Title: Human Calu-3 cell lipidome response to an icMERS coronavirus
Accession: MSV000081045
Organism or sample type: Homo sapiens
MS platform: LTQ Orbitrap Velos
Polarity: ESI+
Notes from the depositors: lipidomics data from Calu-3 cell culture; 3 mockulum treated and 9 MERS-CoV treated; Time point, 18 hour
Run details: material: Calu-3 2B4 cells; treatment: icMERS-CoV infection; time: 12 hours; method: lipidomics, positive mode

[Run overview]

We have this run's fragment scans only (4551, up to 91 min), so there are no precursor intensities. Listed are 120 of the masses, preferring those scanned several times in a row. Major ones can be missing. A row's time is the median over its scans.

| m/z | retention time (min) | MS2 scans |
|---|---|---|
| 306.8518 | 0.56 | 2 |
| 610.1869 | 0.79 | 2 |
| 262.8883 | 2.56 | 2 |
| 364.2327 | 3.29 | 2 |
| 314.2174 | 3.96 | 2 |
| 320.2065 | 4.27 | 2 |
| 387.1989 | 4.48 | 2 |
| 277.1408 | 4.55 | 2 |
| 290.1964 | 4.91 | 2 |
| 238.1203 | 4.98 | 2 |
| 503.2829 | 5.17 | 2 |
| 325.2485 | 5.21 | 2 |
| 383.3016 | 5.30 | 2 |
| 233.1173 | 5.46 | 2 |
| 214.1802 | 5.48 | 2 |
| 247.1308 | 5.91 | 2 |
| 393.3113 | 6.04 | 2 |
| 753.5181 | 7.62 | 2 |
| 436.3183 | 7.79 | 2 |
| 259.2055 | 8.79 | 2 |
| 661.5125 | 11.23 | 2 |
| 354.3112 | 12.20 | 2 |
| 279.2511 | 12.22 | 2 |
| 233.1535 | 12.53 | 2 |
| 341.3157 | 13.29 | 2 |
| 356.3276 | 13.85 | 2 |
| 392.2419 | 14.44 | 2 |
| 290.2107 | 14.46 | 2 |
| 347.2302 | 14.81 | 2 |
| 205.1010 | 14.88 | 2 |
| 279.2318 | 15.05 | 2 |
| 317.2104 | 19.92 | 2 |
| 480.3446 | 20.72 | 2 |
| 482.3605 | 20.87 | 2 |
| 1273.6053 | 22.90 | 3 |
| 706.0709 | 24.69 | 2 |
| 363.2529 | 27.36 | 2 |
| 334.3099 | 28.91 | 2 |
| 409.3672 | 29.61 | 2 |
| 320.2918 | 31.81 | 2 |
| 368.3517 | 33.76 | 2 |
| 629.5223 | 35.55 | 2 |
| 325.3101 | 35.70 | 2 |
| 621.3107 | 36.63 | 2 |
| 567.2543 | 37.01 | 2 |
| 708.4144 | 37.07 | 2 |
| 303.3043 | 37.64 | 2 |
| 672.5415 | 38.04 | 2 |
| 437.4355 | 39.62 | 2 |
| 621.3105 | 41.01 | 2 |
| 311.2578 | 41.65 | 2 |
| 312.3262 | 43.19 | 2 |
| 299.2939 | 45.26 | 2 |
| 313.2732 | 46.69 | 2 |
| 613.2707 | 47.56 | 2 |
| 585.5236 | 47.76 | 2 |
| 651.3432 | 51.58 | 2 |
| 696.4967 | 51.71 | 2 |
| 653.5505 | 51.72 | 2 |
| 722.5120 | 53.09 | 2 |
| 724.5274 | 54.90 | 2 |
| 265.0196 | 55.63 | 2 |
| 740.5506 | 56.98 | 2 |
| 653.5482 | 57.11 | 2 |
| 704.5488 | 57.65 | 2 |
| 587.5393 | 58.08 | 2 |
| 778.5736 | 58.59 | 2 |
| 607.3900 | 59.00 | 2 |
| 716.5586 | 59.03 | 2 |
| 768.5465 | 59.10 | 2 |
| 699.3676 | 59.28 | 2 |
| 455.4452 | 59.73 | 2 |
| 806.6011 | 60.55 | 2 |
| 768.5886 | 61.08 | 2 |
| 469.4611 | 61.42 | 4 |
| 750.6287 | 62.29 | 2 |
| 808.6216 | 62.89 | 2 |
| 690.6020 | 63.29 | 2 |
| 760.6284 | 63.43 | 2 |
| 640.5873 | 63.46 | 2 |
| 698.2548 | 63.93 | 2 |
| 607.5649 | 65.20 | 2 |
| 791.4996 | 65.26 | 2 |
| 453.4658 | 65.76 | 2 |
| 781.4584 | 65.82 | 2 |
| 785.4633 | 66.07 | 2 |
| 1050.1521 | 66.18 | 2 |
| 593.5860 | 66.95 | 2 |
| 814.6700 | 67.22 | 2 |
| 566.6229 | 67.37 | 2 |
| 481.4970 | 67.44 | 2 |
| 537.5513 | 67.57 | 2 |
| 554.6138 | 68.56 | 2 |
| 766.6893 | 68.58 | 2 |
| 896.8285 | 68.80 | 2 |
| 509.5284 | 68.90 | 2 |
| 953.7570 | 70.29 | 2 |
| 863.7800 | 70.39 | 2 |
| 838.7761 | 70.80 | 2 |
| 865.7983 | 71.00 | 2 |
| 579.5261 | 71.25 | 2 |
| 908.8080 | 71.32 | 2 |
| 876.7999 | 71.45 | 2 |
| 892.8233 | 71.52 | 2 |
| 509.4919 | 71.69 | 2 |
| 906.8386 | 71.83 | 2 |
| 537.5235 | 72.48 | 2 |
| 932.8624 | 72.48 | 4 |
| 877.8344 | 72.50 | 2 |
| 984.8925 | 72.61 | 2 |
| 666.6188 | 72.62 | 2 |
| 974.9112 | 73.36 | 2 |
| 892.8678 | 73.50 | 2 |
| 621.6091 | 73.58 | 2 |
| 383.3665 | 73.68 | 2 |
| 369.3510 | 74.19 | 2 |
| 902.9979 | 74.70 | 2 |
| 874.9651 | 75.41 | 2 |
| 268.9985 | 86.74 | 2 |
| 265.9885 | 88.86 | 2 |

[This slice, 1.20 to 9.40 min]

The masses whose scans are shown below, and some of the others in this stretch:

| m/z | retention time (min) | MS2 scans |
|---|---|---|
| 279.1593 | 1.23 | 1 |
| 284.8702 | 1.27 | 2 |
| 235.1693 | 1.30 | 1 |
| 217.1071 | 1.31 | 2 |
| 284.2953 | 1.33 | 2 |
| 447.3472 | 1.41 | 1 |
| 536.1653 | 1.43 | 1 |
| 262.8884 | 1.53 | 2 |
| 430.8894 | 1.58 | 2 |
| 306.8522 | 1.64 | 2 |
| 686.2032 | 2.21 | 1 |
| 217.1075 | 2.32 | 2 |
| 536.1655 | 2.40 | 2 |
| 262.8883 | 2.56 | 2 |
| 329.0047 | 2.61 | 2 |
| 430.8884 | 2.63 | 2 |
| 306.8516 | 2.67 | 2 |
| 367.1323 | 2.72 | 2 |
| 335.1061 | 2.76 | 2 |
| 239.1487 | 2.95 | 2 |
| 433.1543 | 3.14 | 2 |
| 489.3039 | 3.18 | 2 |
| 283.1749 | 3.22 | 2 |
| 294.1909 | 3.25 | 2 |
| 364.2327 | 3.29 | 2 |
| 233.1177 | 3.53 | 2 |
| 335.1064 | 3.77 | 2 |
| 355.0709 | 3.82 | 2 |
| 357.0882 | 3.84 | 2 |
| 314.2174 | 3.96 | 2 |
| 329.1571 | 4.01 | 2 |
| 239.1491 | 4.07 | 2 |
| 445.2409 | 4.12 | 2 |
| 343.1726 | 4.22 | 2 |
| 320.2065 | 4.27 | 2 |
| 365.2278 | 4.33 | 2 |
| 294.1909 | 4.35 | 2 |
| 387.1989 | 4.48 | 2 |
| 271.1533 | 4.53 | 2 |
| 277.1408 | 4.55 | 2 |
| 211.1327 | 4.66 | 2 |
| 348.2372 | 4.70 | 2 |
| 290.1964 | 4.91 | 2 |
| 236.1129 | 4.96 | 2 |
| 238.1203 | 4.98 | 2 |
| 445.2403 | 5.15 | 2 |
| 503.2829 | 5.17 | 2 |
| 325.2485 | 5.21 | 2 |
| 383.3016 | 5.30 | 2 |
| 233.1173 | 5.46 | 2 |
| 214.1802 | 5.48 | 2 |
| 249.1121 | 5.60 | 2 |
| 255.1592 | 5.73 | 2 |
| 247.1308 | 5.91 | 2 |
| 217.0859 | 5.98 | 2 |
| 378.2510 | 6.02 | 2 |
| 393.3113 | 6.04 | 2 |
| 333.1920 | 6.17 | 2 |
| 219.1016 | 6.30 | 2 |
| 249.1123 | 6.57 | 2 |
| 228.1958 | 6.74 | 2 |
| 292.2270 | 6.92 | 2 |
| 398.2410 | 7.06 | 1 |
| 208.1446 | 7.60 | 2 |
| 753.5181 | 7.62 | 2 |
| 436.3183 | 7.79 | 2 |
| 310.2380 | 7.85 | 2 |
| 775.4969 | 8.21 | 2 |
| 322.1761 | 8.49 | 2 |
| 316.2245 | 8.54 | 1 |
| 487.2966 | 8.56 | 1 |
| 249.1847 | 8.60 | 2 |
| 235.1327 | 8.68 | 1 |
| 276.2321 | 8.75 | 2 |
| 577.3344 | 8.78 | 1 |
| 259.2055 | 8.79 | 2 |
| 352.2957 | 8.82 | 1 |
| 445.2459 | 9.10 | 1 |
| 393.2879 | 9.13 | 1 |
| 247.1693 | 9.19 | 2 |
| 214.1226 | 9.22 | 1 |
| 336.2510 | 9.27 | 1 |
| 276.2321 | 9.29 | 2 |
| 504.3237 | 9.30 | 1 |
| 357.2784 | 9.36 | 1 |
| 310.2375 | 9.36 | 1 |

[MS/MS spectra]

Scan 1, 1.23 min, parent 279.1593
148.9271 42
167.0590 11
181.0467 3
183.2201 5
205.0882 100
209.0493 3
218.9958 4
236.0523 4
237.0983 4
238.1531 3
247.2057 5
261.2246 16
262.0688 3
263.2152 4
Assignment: Ion formula probably C16H23O4+. This scan alone may not settle the call. Much of the strong signal is not assigned to this ion.

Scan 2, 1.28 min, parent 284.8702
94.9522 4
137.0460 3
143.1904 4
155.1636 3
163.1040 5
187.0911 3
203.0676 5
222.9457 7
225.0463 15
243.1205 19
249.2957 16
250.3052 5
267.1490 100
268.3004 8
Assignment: Reads as inorganic or metal-containing ion. This scan alone may not settle the call.

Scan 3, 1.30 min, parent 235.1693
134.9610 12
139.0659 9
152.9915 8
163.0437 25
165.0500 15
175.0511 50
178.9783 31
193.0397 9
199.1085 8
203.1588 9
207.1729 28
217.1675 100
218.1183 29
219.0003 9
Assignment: Ion formula probably C15H23O2+. This scan alone may not settle the call. Much of the strong signal is not assigned to this ion.

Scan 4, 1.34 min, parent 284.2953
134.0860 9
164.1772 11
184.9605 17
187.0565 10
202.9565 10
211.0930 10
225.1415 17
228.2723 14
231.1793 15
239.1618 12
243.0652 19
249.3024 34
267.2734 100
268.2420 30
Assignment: Ion formula probably C18H38NO+. This scan alone may not settle the call. Much of the strong signal is not assigned to this ion.

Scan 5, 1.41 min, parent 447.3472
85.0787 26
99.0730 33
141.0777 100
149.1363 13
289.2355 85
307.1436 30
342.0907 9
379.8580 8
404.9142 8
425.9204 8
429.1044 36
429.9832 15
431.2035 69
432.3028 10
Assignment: Ion formula probably C28H47O4+. This scan alone may not settle the call. Much of the strong signal is not assigned to this ion.

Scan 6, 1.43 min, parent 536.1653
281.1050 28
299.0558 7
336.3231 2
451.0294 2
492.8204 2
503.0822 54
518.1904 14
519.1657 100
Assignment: Reads as siloxane background ion. This scan alone may not settle the call.

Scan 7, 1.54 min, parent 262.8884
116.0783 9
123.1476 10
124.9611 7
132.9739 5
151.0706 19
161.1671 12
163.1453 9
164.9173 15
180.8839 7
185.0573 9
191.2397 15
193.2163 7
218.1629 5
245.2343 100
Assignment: Reads as inorganic or metal-containing ion. This scan alone may not settle the call.

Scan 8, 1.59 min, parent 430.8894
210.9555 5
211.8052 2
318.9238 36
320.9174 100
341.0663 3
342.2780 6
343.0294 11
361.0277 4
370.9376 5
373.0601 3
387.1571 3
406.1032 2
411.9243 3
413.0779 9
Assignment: Reads as inorganic or metal-containing ion. This scan alone may not settle the call.

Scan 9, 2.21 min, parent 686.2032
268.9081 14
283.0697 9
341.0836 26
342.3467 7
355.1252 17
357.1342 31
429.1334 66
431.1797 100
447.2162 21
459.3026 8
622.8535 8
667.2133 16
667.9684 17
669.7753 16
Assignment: Reads as siloxane background ion. This scan alone may not settle the call.

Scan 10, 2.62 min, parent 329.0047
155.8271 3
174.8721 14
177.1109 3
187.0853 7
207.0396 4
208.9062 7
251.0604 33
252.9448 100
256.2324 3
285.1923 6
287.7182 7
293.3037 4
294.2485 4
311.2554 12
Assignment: Reads as inorganic or metal-containing ion. This scan alone may not settle the call.

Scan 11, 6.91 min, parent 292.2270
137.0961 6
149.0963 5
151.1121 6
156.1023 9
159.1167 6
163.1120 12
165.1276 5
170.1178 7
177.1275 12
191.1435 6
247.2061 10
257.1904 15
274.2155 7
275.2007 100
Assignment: The ion is C18H30NO2+.
Peaks: m/z 275.2007 C18H27O2+; m/z 257.1904 C18H25O+; m/z 247.2061 C17H27O+; m/z 191.1435 C13H19O+; m/z 177.1275 C12H17O+; m/z 170.1178 C9H16NO2+; m/z 165.1276 C11H17O+; m/z 163.1120 C11H15O+; m/z 159.1167 C12H15+; m/z 156.1023 C8H14NO2+; m/z 151.1121 C10H15O+; m/z 149.0963 C10H13O+; m/z 137.0961 C9H13O+

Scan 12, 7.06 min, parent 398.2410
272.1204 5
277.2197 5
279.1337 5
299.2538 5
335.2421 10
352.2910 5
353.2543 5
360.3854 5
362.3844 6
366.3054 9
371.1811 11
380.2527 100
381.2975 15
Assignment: Ion formula probably C21H33N3NaO3+. Another ion of the same compound would help confirm this.

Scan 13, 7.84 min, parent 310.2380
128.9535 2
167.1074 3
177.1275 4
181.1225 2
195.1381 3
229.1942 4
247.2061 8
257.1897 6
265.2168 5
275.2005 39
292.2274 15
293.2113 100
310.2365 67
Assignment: The ion is C18H32NO3+.
Peaks: m/z 310.2365 precursor; m/z 293.2113 C18H29O3+; m/z 292.2274 C18H30NO2+; m/z 275.2005 C18H27O2+; m/z 265.2168 C17H29O2+; m/z 257.1897 C18H25O+; m/z 247.2061 C17H27O+

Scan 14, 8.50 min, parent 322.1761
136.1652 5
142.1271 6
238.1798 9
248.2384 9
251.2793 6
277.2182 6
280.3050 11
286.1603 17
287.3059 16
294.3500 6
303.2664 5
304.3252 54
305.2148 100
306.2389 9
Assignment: Ion formula probably C16H24N3O4+. This scan alone may not settle the call. Much of the strong signal is not assigned to this ion.

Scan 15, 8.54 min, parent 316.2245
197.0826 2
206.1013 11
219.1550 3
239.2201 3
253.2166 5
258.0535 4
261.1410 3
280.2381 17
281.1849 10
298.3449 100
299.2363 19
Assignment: The ion is C18H31NNaO2+. Another ion of the same compound would help confirm this. Much of the strong signal is not assigned to this ion.

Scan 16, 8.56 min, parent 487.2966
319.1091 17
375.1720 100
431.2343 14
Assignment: [M+H]+ of C29H43O4P; best candidate, uncertain: CC(C)(C)c1cc2c(c(C(C)(C)C)c1)OP(=O)(O)Oc1c(cc(C(C)(C)C)cc1C(C)(C)C)C2.
Peaks: m/z 431.2343 C25H36O4P+; m/z 375.1720 C21H28O4P+; m/z 319.1091 C17H20O4P+
Possible structures for C29H43O4P [M+H]+ (probability): 53% CC(C)(C)c1cc2c(c(C(C)(C)C)c1)OP(=O)(O)Oc1c(cc(C(C)(C)C)cc1C(C)(C)C)C2; 4% CC(C)(C)c1ccc2c(C(C)(C)C)c1Cc1c(C(C)(C)C)ccc(c1C(C)(C)C)OP(=O)(O)O2; 4% COP1(=O)Oc2c(cc(C(C)(C)C)cc2C(C)(C)C)-c2cc(C(C)(C)C)cc(C(C)(C)C)c2O1; 4% CC(C)(C)c1cc2c(c(C(C)(C)C)c1)Cc1c(cc(C(C)(C)C)cc1C(C)(C)C)OP(=O)(O)O2; 35% something else

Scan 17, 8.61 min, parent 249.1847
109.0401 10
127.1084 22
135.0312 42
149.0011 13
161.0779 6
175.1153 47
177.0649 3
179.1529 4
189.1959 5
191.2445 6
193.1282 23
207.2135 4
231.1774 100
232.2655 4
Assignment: Ion formula probably C16H25O2+. Much of the strong signal is not assigned to this ion.

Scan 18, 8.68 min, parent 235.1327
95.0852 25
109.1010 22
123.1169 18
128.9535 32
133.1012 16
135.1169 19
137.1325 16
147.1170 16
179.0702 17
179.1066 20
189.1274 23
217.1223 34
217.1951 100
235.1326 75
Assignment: C14H19O3+; most likely C14H18O3 as [M+H]+. No structure assigned.
Peaks: m/z 235.1326 precursor; m/z 217.1223 C14H17O2+; m/z 189.1274 C13H17O+; m/z 179.1066 C11H15O2+; m/z 179.0702 C10H11O3+; m/z 147.1170 C11H15+; m/z 137.1325 C10H17+; m/z 135.1169 C10H15+; m/z 133.1012 C10H13+; m/z 123.1169 C9H15+; m/z 109.1010 C8H13+; m/z 95.0852 C7H11+

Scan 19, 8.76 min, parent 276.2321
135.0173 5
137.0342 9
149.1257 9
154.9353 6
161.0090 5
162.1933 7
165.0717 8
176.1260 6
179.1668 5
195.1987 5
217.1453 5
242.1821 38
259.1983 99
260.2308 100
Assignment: The ion is C18H30NO+. This scan alone may not settle the call. Much of the strong signal is not assigned to this ion.

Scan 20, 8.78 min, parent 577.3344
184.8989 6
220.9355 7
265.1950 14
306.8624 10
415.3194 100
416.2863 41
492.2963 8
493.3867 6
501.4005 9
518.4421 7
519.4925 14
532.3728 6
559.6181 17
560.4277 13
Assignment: C30H50NaO9+; most likely C30H50O9 as [M+Na]+. No structure assigned. This scan alone may not settle the call.
Peaks: m/z 265.1950 C20H25+
Possible structures for C30H50O9 [M+Na]+ (probability): 6% CC(CCC(=O)OC1OC(CO)C(O)C(O)C1O)C1CCC2C3C(O)CC4CC(O)CCC4(C)C3CCC12C; 4% deoxycholayl-24-galactoside, CC(CCC(=O)OC1OC(CO)C(O)C(O)C1O)C1CCC2C3CCC4CC(O)CCC4(C)C3CC(O)C12C; 90% something else

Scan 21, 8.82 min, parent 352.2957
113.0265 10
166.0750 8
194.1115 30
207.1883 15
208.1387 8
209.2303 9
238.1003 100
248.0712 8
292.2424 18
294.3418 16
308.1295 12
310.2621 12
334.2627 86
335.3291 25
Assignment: Ion formula probably C20H38N3O2+. This scan alone may not settle the call. Much of the strong signal is not assigned to this ion.

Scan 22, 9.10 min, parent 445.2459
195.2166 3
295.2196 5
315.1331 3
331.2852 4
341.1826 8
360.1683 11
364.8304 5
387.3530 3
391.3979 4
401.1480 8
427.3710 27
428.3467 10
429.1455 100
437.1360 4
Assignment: Reads as siloxane background ion. This scan alone may not settle the call.

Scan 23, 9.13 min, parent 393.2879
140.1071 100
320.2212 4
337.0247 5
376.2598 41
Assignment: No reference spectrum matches. Ranked ion formulas (unconfirmed): C24H38N2NaO+ 0.10. Low-mass fragments fit 140.1071 C8H14NO+.

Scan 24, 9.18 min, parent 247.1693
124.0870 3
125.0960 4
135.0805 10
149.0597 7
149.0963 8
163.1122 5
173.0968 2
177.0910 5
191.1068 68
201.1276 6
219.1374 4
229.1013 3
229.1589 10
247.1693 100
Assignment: The ion is C16H23O2+.
Peaks: m/z 247.1693 precursor; m/z 229.1589 C16H21O+; m/z 219.1374 C14H19O2+; m/z 201.1276 C14H17O+; m/z 191.1068 C12H15O2+; m/z 177.0910 C11H13O2+; m/z 163.1122 C11H15O+; m/z 149.0963 C10H13O+; m/z 149.0597 C9H9O2+; m/z 135.0805 C9H11O+; m/z 125.0960 C8H13O+

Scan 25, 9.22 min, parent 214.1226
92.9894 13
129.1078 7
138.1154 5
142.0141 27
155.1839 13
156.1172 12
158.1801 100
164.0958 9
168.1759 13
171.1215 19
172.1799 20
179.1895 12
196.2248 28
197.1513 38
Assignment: The ion is C14H16NO+. This scan alone may not settle the call. Much of the strong signal is not assigned to this ion.

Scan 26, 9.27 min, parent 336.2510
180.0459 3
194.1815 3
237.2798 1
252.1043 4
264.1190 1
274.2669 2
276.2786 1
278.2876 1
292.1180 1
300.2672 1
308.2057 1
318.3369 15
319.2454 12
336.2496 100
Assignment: The ion is C18H35NNaO3+. Another ion of the same compound would help confirm this.

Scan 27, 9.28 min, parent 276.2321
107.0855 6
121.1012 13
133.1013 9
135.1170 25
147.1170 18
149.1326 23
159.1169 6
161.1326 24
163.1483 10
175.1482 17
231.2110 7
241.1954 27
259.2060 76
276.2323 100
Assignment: The ion is C18H30NO+.
Peaks: m/z 276.2323 precursor; m/z 259.2060 C18H27O+; m/z 241.1954 C18H25+; m/z 231.2110 C17H27+; m/z 175.1482 C13H19+; m/z 163.1483 C12H19+; m/z 161.1326 C12H17+; m/z 159.1169 C12H15+; m/z 149.1326 C11H17+; m/z 147.1170 C11H15+; m/z 135.1170 C10H15+; m/z 133.1013 C10H13+; m/z 121.1012 C9H13+; m/z 107.0855 C8H11+

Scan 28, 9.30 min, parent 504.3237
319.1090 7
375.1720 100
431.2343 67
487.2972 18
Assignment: Ion formula probably C29H47NO4P+.
Peaks: m/z 487.2972 C29H44O4P+; m/z 431.2343 C25H36O4P+; m/z 375.1720 C21H28O4P+; m/z 319.1090 C17H20O4P+
Possible structures for C29H43O4P [M+NH4]+ (probability): 47% CC(C)(C)c1cc2c(c(C(C)(C)C)c1)OP(=O)(O)Oc1c(cc(C(C)(C)C)cc1C(C)(C)C)C2; 53% something else

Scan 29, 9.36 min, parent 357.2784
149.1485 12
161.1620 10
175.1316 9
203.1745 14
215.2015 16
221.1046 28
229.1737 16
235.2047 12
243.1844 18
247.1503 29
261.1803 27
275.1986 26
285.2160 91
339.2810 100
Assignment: Ion formula probably C24H37O2+. This scan alone may not settle the call. Much of the strong signal is not assigned to this ion.

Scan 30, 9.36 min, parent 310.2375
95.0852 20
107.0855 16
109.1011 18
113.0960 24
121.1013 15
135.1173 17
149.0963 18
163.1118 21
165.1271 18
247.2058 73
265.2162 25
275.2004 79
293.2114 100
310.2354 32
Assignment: The ion is C18H32NO3+.
Peaks: m/z 310.2354 precursor; m/z 293.2114 C18H29O3+; m/z 275.2004 C18H27O2+; m/z 265.2162 C17H29O2+; m/z 247.2058 C17H27O+; m/z 165.1271 C11H17O+; m/z 163.1118 C11H15O+; m/z 149.0963 C10H13O+; m/z 135.1173 C10H15+; m/z 121.1013 C9H13+; m/z 113.0960 C7H13O+; m/z 109.1011 C8H13+; m/z 107.0855 C8H11+; m/z 95.0852 C7H11+

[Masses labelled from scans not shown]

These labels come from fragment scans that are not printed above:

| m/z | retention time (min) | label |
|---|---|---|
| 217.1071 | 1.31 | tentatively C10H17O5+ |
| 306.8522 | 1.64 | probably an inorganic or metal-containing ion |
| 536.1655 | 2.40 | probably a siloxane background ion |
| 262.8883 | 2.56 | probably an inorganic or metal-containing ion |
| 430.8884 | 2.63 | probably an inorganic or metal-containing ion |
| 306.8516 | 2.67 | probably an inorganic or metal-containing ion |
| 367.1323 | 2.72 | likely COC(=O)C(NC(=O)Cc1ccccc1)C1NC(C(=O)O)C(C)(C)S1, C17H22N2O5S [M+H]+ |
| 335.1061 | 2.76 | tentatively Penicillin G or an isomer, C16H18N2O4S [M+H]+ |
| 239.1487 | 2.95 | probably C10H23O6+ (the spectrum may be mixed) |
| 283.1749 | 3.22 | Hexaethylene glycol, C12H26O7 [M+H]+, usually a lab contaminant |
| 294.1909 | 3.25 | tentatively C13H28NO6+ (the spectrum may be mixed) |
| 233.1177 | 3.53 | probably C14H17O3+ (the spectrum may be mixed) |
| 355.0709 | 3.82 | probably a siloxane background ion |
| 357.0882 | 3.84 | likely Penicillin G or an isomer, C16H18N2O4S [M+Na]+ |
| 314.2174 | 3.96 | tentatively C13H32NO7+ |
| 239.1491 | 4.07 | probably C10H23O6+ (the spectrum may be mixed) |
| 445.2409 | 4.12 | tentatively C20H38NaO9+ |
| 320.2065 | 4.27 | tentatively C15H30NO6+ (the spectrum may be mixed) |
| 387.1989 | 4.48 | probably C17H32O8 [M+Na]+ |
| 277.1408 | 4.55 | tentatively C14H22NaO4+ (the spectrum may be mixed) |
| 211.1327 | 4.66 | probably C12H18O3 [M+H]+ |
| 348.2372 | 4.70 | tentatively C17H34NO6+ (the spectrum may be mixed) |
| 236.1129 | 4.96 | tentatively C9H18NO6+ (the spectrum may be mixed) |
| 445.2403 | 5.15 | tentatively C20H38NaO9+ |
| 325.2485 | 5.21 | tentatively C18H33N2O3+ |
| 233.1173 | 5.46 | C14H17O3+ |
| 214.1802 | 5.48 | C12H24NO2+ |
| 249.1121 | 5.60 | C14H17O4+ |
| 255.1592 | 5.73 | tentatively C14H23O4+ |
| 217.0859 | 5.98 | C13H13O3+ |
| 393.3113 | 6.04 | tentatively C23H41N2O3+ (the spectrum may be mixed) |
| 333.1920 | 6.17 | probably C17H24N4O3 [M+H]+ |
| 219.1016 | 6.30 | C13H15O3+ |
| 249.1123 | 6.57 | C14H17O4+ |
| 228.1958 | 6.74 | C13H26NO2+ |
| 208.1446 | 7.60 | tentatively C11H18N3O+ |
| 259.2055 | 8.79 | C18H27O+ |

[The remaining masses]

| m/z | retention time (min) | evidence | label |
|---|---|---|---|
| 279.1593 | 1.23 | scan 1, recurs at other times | tentatively C16H23O4+ (the spectrum may be mixed) (perhaps background, or a peak's tail) |
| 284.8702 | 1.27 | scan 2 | probably an inorganic or metal-containing ion |
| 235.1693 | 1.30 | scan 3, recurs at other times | tentatively C15H23O2+ (the spectrum may be mixed) (perhaps background, or a peak's tail) |
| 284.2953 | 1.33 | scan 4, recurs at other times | tentatively C18H38NO+ (the spectrum may be mixed) (perhaps background, or a peak's tail) |
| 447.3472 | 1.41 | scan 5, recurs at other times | tentatively C28H47O4+ (the spectrum may be mixed) (perhaps background, or a peak's tail) |
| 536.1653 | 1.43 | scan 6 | probably a siloxane background ion |
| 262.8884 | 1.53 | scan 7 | probably an inorganic or metal-containing ion |
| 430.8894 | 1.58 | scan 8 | probably an inorganic or metal-containing ion |
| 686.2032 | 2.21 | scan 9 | probably a siloxane background ion |
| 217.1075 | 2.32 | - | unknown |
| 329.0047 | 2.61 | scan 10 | probably an inorganic or metal-containing ion |
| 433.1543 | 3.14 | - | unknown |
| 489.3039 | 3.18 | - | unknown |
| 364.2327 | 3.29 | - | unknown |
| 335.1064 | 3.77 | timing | probably [M+H]+ of the molecule that gives 357.0882 (likely Penicillin G or an isomer) |
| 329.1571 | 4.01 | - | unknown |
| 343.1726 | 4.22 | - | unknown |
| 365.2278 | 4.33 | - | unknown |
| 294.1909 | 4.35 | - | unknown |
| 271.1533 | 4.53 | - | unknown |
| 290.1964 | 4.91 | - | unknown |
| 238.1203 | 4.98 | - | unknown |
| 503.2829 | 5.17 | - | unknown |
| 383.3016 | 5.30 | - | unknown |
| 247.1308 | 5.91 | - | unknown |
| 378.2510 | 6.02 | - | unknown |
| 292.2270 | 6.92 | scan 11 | C18H30NO2+ |
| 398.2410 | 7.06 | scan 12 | tentatively C21H33N3NaO3+ |
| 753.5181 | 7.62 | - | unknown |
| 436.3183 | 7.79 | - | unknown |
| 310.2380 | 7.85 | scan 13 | C18H32NO3+ |
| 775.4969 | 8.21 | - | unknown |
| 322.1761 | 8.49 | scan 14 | tentatively C16H24N3O4+ (the spectrum may be mixed) |
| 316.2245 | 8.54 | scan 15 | probably C18H31NNaO2+ (the spectrum may be mixed) |
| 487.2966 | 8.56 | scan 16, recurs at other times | tentatively CC(C)(C)c1cc2c(c(C(C)(C)C)c1)OP(=O)(O)Oc1c(cc(C(C)(C)C)cc1C(C)(C)C)C2, C29H43O4P [M+H]+, usually a lab contaminant (perhaps background, or a peak's tail) |
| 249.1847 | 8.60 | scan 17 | tentatively C16H25O2+ (the spectrum may be mixed) |
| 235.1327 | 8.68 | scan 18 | probably C14H18O3 [M+H]+ |
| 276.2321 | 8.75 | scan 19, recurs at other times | probably C18H30NO+ (the spectrum may be mixed) (perhaps background, or a peak's tail) |
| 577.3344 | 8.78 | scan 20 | probably C30H50O9 [M+Na]+ |
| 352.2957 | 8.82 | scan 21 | tentatively C20H38N3O2+ (the spectrum may be mixed) |
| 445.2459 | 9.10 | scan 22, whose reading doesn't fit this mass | unknown |
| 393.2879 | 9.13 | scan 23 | unknown |
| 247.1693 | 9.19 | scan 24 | C16H23O2+ |
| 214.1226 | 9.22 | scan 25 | probably C14H16NO+ (the spectrum may be mixed) |
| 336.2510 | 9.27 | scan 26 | probably C18H35NNaO3+ |
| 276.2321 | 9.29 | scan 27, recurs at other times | C18H30NO+ (perhaps background, or a peak's tail) |
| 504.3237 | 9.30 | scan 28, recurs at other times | tentatively C29H47NO4P+ (perhaps background, or a peak's tail) |
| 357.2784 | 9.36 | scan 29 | tentatively C24H37O2+ (the spectrum may be mixed) |
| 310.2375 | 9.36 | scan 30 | C18H32NO3+ |

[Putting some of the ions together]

- At 3.84 min, 2 masses probably come from one molecule, likely Penicillin G or an isomer (C16H18N2O4S): 357.0882 [M+Na]+ and 335.1064 [M+H]+.